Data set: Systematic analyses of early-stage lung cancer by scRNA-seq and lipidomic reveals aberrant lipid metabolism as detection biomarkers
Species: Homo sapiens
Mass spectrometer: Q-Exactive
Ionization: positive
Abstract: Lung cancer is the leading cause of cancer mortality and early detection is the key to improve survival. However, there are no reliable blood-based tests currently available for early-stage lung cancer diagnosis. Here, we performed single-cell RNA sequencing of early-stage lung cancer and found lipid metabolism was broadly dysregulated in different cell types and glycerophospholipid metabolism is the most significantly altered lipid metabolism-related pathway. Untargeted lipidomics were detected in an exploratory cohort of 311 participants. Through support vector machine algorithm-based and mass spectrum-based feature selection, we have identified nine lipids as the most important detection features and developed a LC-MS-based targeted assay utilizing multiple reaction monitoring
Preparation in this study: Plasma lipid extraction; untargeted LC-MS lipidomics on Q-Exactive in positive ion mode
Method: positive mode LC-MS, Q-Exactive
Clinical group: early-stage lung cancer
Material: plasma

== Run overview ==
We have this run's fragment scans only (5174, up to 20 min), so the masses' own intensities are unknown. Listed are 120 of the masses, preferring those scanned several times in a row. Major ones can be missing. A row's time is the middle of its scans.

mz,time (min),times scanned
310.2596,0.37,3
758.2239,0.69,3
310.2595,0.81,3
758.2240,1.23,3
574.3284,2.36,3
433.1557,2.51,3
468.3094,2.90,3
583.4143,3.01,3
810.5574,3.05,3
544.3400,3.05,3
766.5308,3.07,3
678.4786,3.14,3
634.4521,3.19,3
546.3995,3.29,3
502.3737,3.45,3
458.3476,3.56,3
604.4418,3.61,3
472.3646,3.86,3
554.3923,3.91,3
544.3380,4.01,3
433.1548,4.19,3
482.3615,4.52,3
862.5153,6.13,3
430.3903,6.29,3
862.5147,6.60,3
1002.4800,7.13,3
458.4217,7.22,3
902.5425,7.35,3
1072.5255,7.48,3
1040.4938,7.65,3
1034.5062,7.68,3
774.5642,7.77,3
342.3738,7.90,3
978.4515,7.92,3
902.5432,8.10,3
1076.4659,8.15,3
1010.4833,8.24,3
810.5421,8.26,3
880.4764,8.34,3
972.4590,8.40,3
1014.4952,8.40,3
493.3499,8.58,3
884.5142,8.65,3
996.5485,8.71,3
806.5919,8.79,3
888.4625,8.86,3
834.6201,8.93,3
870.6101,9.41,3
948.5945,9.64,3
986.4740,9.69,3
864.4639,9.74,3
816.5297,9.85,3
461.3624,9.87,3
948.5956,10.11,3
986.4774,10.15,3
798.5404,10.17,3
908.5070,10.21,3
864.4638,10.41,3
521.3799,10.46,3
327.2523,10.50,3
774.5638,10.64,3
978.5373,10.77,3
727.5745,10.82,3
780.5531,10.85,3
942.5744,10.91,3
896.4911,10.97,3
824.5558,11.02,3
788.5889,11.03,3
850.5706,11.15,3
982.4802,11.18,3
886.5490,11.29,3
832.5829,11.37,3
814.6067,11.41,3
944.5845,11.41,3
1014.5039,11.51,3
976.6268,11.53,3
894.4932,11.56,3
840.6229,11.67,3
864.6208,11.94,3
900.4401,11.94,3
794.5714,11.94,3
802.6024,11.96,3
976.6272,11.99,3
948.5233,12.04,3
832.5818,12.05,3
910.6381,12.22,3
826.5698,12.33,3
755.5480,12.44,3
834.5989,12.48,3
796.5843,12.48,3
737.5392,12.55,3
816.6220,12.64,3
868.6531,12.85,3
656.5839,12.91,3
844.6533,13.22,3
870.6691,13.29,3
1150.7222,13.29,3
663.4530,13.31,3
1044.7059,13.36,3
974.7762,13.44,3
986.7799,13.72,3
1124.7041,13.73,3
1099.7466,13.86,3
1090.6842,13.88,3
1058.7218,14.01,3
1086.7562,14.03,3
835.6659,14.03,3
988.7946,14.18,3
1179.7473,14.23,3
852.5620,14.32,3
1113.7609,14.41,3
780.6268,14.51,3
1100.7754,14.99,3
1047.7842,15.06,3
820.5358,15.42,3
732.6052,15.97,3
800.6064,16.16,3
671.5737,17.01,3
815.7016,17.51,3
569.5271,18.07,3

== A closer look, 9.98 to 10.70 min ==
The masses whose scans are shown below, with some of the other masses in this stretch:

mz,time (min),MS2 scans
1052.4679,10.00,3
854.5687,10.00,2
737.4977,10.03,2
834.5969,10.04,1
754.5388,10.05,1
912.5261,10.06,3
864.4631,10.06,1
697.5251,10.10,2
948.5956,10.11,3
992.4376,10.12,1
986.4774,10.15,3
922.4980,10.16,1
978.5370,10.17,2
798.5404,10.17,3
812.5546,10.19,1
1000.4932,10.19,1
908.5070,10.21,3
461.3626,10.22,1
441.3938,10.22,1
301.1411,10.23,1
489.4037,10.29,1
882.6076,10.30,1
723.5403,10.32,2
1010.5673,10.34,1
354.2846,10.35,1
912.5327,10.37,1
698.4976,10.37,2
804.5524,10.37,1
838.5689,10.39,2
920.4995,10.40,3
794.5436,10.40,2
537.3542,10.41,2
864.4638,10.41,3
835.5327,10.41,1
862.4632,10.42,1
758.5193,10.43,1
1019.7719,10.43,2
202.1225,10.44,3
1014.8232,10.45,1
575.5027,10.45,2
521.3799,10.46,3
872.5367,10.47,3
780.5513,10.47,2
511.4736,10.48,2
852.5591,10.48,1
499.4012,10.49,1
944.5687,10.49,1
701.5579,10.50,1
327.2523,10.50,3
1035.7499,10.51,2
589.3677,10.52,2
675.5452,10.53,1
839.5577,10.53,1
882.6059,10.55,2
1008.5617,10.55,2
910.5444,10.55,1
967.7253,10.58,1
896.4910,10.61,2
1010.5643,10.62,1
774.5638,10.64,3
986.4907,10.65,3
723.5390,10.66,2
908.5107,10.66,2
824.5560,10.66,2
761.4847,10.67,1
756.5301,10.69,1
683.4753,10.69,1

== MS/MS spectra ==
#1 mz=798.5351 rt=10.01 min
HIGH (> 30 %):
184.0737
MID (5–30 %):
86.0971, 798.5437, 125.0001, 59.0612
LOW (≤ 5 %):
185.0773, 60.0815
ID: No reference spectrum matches. No formula scored well. Fragments with one fitting formula: 86.0971 C5H12N+, 59.0612 C2H7N2+.

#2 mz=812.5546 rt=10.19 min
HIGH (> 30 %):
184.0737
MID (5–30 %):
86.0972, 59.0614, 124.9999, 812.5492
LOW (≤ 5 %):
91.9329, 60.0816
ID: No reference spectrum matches. No formula scored well. Fragments with one fitting formula: 86.0972 C5H12N+, 59.0614 C2H7N2+.

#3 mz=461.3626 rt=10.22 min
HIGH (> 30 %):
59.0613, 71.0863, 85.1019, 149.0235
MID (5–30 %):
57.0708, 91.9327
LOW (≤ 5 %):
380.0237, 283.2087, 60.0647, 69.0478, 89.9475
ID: Ion C29H49O4+, likely [M+H]+ of C29H48O4; structure open. Estimated probability 0.87. Likely class: Benzene and substituted derivatives.
Ranked candidates for C29H48O4 [M+H]+: CC(C)CCCCCCCCOC(=O)c1ccccc1C(=O)OCCCCCCCC(C)C 0.10; 1-O-decyl 2-O-undecyl benzene-1,2-dicarboxylate, CCCCCCCCCCCOC(=O)c1ccccc1C(=O)OCCCCCCCCCC 0.08; CC(C)CCCCCCCCCCOC(=O)c1ccccc1C(=O)OCCCCCC(C)C 0.05; 1-O-decyl 2-O-(9-methyldecyl) benzene-1,2-dicarboxylate, CCCCCCCCCCOC(=O)c1ccccc1C(=O)OCCCCCCCCC(C)C 0.04; 2-O-(8-methylnonyl) 1-O-undecyl benzene-1,2-dicarboxylate, CCCCCCCCCCCOC(=O)c1ccccc1C(=O)OCCCCCCCC(C)C 0.03; other 0.70

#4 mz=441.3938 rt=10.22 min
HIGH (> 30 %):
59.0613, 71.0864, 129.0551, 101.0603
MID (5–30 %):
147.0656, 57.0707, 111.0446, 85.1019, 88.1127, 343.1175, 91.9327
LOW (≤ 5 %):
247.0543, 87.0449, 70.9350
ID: Ion C27H53O4+, likely [M+H]+ of C27H52O4; structure open. Estimated probability 0.90. Likely class: Fatty Acyls.
Ranked candidates for C27H52O4 [M+H]+: CCCCCCCCCCCCCOC(=O)CCCCC(=O)OCCCCCCCC (in silico) 0.14; other 0.86

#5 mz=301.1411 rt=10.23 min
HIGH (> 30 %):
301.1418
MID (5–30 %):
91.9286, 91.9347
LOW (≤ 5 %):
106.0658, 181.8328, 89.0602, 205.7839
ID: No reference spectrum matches. No formula scored well. Fragments with one fitting formula: 106.0658 C7H8N+, 89.0602 C4H9O2+.

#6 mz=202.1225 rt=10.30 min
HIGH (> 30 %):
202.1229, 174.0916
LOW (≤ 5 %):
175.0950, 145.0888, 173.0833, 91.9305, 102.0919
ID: [M+H]+ of C13H15NO; best candidate, uncertain: 6-ethoxy-2,4-dimethylquinoline, CCOc1ccc2nc(C)cc(C)c2c1. Estimated probability 0.66.
Ranked candidates for C13H15NO [M+H]+: 6-ethoxy-2,4-dimethylquinoline, CCOc1ccc2nc(C)cc(C)c2c1 0.66; other 0.34

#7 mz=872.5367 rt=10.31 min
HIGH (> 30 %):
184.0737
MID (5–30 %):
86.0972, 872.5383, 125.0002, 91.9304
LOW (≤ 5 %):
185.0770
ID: Tentative composition C47H80NNaO10P+. This ion alone may not settle the call. Estimated probability 0.61.

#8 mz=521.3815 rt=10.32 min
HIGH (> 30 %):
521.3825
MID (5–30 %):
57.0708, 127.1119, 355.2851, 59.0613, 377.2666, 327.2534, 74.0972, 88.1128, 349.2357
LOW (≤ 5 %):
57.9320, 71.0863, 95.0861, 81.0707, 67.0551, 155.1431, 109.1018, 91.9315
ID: Ion C29H54NaO6+, likely [M+Na]+ of C29H54O6; structure open. Estimated probability 0.99. Likely class: Glycerolipids.

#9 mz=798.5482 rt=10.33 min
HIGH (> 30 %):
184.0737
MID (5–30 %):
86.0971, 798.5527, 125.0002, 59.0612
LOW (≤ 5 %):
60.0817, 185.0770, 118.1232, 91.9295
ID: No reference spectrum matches. No formula scored well. Fragments with one fitting formula: 86.0971 C5H12N+, 59.0612 C2H7N2+.

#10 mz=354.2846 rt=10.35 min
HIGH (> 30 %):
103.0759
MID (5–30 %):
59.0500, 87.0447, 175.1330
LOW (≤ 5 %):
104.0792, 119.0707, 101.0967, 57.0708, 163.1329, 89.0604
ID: Ion C17H40NO6+, likely [M+NH4]+ of C17H36O6; structure open. Estimated probability 0.95. Likely class: Organooxygen compounds.
Ranked candidates for C17H36O6 [M+NH4]+: CCCCOCCOCCOCOCCOCCOCCCC 0.42; other 0.58

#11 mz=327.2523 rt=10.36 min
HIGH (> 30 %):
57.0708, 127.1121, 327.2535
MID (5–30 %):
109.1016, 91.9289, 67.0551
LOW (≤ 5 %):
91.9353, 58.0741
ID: Composition C19H35O4+; not identified further. May be an in-source fragment. Estimated probability 0.99.

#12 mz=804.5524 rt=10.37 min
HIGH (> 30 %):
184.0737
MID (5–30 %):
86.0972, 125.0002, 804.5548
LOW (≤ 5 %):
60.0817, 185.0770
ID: [M+H]+ of PC 38:7, C46H78NO8P (rule-based lipid annotation).

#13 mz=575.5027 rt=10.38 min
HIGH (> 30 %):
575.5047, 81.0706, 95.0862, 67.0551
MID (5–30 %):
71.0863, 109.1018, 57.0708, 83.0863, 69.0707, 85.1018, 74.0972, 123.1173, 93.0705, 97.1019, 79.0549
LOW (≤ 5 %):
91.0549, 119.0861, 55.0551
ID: Ion C37H67O4+, likely [M+H-H2O]+ of C37H68O5; structure open. Estimated probability 0.92. Likely class: Glycerolipids.

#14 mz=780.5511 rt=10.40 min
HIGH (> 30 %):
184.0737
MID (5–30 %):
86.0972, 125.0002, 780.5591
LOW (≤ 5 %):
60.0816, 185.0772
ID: [M+H]+ of PC 36:5, C44H78NO8P (rule-based lipid annotation).

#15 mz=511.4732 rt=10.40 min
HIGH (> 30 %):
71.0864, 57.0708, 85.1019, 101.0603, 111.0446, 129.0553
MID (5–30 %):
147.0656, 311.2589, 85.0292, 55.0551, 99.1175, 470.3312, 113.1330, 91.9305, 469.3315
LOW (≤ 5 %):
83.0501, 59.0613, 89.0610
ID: Composition C32H63O4+; not identified further. Estimated probability 0.99. Likely class: Fatty Acyls.

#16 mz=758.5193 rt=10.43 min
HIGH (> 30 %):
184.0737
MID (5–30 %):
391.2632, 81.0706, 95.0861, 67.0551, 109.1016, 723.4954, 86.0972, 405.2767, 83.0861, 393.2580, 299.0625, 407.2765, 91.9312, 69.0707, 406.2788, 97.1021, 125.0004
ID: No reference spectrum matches. No formula scored well. Fragments with one fitting formula: 109.1016 C8H13+, 95.0861 C7H11+, 86.0972 C5H12N+, 81.0706 C6H9+, 67.0551 C5H7+.

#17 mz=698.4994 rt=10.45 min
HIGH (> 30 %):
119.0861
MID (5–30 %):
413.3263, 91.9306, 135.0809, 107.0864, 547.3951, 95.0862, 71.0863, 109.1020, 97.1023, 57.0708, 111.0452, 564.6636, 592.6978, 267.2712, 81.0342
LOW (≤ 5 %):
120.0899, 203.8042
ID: Ion C42H68NO7+, likely [M+NH4]+ of C42H64O7; structure open. Estimated probability 0.88.
Ranked candidates for C42H64O7 [M+NH4]+: CCCCCCCCCCCCCCCCCC(=O)OCC(O)C1OC(c2ccc(C)c(C)c2)OC2COC(c3ccc(C)c(C)c3)OC21 0.47; other 0.53

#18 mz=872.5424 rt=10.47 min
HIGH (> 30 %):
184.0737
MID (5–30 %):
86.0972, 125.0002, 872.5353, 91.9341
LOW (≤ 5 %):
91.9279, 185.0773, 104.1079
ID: Composition C47H80NNaO10P+; not identified further. This ion alone may not settle the call. Estimated probability 0.95.

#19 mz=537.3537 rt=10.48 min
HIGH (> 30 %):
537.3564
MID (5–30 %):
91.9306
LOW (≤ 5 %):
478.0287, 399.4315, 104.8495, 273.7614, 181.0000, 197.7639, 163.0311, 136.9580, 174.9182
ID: Comes out with scan 8, and the two masses fit one molecule, C29H54O6, as [M+Na]+ there and [M+K]+ here. So this ion is probably C29H54KO6+.

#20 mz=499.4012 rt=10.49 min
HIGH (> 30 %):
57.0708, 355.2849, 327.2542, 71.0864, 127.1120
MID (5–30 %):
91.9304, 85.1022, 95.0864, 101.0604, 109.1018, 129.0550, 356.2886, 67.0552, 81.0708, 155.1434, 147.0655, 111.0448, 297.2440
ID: Appears at about the same time as scan 8, and together they fit one molecule, C29H54O6, as [M+Na]+ there and [M+H]+ here. So this ion is probably C29H55O6+.

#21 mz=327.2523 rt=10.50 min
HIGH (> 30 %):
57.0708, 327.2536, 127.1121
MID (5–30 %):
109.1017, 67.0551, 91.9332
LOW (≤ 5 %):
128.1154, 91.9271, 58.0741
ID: Composition C19H35O4+; not identified further. May be an in-source fragment. Estimated probability 0.99.

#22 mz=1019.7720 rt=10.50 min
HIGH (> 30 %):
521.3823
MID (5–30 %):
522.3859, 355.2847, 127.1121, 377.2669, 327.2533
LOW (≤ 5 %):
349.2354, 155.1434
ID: Appears at about the same time as scan 8, and together they fit one molecule, C29H54O6, as [M+Na]+ there and [2M+Na]+ here. So this ion is probably C58H108NaO12+.

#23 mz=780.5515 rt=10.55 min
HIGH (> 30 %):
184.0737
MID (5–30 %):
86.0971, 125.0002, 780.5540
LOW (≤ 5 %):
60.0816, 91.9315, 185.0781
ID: Lipid: PC 36:5 (C44H78NO8P, [M+H]+).

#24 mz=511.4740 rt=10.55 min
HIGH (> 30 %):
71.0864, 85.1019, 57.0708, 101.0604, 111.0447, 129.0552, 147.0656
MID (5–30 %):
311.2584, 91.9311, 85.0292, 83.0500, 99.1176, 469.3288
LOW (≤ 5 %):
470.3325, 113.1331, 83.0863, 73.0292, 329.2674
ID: Composition C32H63O4+; not identified further. Estimated probability 0.99. Likely class: Fatty Acyls.

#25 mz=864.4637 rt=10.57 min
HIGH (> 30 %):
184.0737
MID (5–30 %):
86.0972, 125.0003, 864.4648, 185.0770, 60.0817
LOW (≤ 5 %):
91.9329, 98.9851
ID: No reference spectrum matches. No formula scored well. Fragments with one fitting formula: 86.0972 C5H12N+, 60.0817 C3H10N+.

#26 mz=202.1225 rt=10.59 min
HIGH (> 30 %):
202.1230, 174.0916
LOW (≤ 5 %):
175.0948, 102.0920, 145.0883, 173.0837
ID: [M+H]+ of C13H15NO; best candidate, uncertain: 6-ethoxy-2,4-dimethylquinoline, CCOc1ccc2nc(C)cc(C)c2c1. Estimated probability 0.67.
Ranked candidates for C13H15NO [M+H]+: 6-ethoxy-2,4-dimethylquinoline, CCOc1ccc2nc(C)cc(C)c2c1 0.67; other 0.33

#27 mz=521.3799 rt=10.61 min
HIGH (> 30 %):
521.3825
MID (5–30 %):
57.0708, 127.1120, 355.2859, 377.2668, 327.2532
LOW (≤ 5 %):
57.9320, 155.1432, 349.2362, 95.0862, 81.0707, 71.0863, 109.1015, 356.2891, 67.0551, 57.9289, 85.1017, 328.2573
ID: Ion C29H54NaO6+, likely [M+Na]+ of C29H54O6; structure open. Estimated probability 0.99. Likely class: Glycerolipids.

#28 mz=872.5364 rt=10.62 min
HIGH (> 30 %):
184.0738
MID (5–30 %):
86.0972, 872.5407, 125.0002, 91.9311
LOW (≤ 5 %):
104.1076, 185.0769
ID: Tentative composition C47H80NNaO10P+. This ion alone may not settle the call. Estimated probability 0.53.

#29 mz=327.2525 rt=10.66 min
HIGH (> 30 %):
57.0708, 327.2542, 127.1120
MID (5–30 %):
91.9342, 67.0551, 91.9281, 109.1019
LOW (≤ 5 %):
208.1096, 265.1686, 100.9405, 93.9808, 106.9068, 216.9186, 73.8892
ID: Composition C19H35O4+; not identified further. May be an in-source fragment. Estimated probability 0.99.

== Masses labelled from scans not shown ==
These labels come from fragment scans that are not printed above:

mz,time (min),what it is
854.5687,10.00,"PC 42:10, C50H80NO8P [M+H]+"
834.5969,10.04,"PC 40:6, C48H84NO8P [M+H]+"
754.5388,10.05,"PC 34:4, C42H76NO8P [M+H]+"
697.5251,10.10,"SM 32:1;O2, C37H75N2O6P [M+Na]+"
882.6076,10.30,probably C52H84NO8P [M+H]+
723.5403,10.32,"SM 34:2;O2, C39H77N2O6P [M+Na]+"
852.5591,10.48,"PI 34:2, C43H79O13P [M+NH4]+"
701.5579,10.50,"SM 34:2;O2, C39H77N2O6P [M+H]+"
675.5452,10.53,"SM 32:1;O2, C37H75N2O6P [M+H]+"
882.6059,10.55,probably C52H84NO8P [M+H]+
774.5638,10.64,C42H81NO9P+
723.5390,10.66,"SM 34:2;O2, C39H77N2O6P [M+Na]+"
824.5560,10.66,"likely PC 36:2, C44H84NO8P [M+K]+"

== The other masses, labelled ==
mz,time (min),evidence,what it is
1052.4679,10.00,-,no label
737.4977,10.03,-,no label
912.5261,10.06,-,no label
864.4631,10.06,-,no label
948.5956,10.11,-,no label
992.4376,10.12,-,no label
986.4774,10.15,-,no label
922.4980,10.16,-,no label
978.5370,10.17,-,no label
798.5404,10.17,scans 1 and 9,no label
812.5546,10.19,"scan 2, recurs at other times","no label (perhaps background, or a peak's tail)"
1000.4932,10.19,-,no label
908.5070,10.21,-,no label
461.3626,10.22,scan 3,probably C29H48O4 [M+H]+
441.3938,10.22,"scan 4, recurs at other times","probably C27H52O4 [M+H]+ (perhaps background, or a peak's tail)"
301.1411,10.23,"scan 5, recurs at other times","no label (perhaps background, or a peak's tail)"
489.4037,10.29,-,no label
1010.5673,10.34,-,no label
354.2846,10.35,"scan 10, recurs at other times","probably C17H36O6 [M+NH4]+ (perhaps background, or a peak's tail)"
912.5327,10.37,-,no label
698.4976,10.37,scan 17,probably C42H64O7 [M+NH4]+
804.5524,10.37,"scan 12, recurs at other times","PC 38:7, C46H78NO8P [M+H]+ (perhaps background, or a peak's tail)"
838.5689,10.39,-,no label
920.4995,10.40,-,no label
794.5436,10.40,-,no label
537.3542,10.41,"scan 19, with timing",probably [M+K]+ of the molecule that gives 499.4012 (C29H54O6)
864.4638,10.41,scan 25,no label
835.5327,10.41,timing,probably [M+H]+ of the molecule that gives 852.5591 (PI 34:2)
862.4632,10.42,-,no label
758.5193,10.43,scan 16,no label
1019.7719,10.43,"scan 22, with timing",probably [2M+Na]+ of the molecule that gives 499.4012 (C29H54O6)
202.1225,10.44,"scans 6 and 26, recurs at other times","tentatively 6-ethoxy-2,4-dimethylquinoline, C13H15NO [M+H]+ (perhaps background, or a peak's tail)"
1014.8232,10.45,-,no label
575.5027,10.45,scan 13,probably C37H68O5 [M+H-H2O]+
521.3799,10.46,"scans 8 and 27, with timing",probably [M+Na]+ of the molecule that gives 499.4012 (C29H54O6)
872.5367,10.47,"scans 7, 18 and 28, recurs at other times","tentatively C47H80NNaO10P+ (perhaps background, or a peak's tail)"
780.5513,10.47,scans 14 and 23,"PC 36:5, C44H78NO8P [M+H]+"
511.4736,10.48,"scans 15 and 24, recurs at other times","C32H63O4+ (perhaps background, or a peak's tail)"
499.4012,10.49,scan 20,probably C29H54O6 [M+H]+
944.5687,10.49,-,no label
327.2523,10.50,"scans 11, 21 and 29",C19H35O4+
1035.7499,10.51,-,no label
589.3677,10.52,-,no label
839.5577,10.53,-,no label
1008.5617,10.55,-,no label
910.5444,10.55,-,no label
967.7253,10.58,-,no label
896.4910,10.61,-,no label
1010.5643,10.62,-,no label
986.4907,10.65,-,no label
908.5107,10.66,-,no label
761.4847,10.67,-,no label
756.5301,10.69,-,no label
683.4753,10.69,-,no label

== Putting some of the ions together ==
- At 10.48 min, 2 masses probably come from one molecule, PI 34:2 (C43H79O13P): 852.5591 [M+NH4]+ and 835.5327 [M+H]+.
- At 10.49 min, 4 masses probably come from one molecule, C29H54O6: 499.4012 [M+H]+, 521.3799 [M+Na]+, 537.3542 [M+K]+ and 1019.7719 [2M+Na]+.